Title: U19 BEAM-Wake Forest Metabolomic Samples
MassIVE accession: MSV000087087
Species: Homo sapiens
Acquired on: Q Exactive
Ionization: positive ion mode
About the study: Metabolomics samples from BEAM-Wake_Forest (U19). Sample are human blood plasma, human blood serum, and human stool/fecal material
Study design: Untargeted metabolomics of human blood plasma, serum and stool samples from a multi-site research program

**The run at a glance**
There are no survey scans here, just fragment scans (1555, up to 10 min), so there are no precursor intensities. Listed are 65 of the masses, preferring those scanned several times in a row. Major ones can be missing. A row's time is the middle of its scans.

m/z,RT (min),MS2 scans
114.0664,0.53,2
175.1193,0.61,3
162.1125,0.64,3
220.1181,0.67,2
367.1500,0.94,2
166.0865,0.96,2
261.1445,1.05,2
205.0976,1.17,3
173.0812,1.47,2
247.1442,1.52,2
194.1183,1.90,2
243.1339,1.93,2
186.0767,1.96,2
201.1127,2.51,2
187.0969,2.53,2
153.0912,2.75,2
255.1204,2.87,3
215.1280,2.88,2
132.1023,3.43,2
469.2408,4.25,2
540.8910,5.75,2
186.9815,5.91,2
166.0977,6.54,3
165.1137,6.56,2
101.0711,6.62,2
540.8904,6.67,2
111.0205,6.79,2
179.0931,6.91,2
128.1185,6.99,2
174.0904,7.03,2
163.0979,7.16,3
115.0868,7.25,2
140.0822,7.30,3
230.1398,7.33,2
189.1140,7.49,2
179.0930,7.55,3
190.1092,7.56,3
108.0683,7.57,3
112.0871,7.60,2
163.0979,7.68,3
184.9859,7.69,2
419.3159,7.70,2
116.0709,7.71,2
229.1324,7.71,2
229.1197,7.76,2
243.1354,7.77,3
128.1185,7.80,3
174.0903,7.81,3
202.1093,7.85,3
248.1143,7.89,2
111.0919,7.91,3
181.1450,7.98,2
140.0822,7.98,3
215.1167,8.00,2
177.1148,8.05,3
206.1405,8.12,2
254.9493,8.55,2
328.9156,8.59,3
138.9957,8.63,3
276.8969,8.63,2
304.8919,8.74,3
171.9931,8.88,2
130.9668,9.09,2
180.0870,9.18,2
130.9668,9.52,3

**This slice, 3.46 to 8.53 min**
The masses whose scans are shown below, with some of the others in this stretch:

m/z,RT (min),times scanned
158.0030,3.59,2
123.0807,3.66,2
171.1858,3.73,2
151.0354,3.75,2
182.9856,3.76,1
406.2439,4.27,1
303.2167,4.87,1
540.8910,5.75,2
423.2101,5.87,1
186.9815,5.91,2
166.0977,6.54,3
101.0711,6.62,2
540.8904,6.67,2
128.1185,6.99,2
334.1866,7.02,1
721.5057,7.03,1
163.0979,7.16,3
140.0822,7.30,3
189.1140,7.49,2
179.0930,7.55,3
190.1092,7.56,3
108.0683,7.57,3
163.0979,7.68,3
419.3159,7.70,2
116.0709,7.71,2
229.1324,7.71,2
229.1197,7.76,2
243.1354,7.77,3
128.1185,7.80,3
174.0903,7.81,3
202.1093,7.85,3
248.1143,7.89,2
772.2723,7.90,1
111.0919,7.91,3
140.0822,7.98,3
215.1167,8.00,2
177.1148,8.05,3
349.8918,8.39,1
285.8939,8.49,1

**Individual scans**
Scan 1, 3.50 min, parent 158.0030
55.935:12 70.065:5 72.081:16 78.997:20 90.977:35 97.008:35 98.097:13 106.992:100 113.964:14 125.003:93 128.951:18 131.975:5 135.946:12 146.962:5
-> Formula: undetermined. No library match.

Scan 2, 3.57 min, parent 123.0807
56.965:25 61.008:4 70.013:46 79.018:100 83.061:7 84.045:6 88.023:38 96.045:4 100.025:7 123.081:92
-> C8H11O+; most likely C8H10O as [M+H]+. No structure assigned.

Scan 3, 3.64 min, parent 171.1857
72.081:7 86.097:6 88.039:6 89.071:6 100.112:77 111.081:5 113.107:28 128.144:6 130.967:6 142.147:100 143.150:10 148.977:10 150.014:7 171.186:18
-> C10H23N2+; most likely C10H22N2 as [M+H]+. No structure assigned. Confidence 0.87.
Peak assignments:
171.186 precursor
128.144 C8H18N+ loss of C2H5N
113.107 C6H13N2+ loss of C4H10
100.112 C6H14N+ loss of C4H9N
86.097 C5H12N+ loss of C5H11N
72.081 C4H10N+ loss of C6H13N
Ranked candidates for C10H22N2 [M+H]+:
17% N,N,N',N'-tetraethylethene-1,2-diamine, CCN(C=CN(CC)CC)CC
83% not listed

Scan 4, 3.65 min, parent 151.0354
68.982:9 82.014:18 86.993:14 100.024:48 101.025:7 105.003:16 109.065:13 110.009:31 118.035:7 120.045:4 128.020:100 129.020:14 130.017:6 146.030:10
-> Likely magnesium adduct ion: MgC5H7N2O2+. Confidence 0.79.

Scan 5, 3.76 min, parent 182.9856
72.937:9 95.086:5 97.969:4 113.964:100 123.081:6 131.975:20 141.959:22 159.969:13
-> Likely inorganic or metal-containing ion. Confidence 0.80.

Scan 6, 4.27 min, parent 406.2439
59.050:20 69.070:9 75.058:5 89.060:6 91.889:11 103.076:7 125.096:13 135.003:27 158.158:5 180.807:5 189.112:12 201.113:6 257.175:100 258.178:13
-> Best ion formula, uncertain: C19H36NO8+. Confidence 0.55.
Peak assignments:
257.175 C14H25O4+
201.113 C10H17O4+
189.112 C9H17O4+
125.096 C8H13O+
103.076 C5H11O2+
89.060 C4H9O2+
69.070 C5H9+
59.050 C3H7O+

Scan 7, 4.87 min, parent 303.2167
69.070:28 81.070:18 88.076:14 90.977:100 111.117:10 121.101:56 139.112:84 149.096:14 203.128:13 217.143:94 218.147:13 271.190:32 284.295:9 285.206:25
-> C16H31O5+; most likely C16H30O5 as [M+H]+. No structure assigned. Confidence 0.98.
Peak assignments:
285.206 C16H29O4+ loss of H2O
271.190 C15H27O4+ loss of CH4O
217.143 C11H21O4+ loss of C5H10O
203.128 C10H19O4+
149.096 C10H13O+
139.112 C9H15O+
121.101 C9H13+
111.117 C8H15+
81.070 C6H9+
69.070 C5H9+
Ranked candidates for C16H30O5 [M+H]+:
11% COC(=O)CCCCCCCCC(=O)OCC(C)(C)CO (in silico)
89% not listed

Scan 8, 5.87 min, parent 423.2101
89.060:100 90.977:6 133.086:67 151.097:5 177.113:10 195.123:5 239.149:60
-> Low-mass fragments fit 151.097 C6H15O4+, 133.086 C6H13O3+, 89.060 C4H9O2+. Often a marker: 133.086 (polyethylene glycol unit), 89.060 (polyethylene glycol unit); isomers are possible. Formula: undetermined. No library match.

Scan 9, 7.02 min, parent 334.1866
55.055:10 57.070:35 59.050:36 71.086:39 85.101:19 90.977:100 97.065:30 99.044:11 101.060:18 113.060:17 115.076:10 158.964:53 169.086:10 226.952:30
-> Best ion formula, uncertain: C15H28NO7+. Another ion of the same compound would help confirm this. Confidence 0.75.
Peak assignments:
169.086 C9H13O3+
115.076 C6H11O2+
113.060 C6H9O2+
101.060 C5H9O2+
99.044 C5H7O2+
97.065 C6H9O+
85.101 C6H13+
71.086 C5H11+
59.050 C3H7O+
57.070 C4H9+
55.055 C4H7+

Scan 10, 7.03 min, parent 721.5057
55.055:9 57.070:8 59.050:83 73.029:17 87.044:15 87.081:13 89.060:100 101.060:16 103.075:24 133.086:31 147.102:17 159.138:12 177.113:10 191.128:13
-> Low-mass fragments fit 159.138 C9H19O2+, 147.102 C7H15O3+, 133.086 C6H13O3+, 103.075 C5H11O2+, 101.060 C5H9O2+, 89.060 C4H9O2+, 87.081 C5H11O+, 87.044 C4H7O2+, 73.029 C3H5O2+, 59.050 C3H7O+, 57.070 C4H9+, 55.055 C4H7+. Often a marker: 133.086 (polyethylene glycol unit), 89.060 (polyethylene glycol unit); isomers are possible. Formula: undetermined. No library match.

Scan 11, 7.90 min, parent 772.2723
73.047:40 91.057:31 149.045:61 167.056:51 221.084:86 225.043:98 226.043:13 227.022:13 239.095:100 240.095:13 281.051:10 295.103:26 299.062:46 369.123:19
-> Low-mass fragments fit 149.045 C5H9O5+. Formula: undetermined. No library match.

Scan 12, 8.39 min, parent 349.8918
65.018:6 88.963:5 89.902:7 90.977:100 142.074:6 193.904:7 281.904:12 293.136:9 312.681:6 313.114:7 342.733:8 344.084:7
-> Likely inorganic or metal-containing ion. Confidence 0.65.

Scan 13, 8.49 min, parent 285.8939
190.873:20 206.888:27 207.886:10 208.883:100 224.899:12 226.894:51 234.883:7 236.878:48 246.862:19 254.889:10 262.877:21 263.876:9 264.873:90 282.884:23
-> Likely inorganic or metal-containing ion. Confidence 0.80.

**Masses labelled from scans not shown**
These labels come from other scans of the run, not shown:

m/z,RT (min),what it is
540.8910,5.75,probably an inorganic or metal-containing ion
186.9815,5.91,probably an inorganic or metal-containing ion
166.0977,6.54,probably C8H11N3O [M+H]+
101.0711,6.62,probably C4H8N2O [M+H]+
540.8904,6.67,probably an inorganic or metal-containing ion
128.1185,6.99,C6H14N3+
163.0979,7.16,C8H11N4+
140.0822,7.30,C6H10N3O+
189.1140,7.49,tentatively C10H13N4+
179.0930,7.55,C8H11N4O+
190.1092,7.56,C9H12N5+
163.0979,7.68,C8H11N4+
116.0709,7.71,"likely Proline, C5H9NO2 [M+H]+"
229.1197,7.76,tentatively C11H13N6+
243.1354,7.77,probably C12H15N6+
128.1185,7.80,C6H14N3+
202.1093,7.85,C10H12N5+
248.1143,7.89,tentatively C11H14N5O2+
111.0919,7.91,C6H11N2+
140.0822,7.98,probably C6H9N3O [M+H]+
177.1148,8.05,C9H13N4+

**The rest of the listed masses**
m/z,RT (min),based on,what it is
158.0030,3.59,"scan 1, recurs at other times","no label (perhaps background, or a peak's tail)"
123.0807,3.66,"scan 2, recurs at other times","probably C8H10O [M+H]+ (perhaps background, or a peak's tail)"
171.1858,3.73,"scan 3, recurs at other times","probably C10H22N2 [M+H]+ (perhaps background, or a peak's tail)"
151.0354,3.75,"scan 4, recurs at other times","probably a magnesium adduct ion (perhaps background, or a peak's tail)"
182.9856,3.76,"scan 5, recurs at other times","probably an inorganic or metal-containing ion (perhaps background, or a peak's tail)"
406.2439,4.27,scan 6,tentatively C19H36NO8+
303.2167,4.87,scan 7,probably C16H30O5 [M+H]+
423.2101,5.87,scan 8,no label
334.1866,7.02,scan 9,tentatively C15H28NO7+
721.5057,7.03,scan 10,no label
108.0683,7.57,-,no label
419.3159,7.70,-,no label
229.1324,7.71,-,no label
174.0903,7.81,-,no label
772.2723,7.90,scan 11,no label
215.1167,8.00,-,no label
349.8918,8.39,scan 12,probably an inorganic or metal-containing ion
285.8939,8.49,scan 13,probably an inorganic or metal-containing ion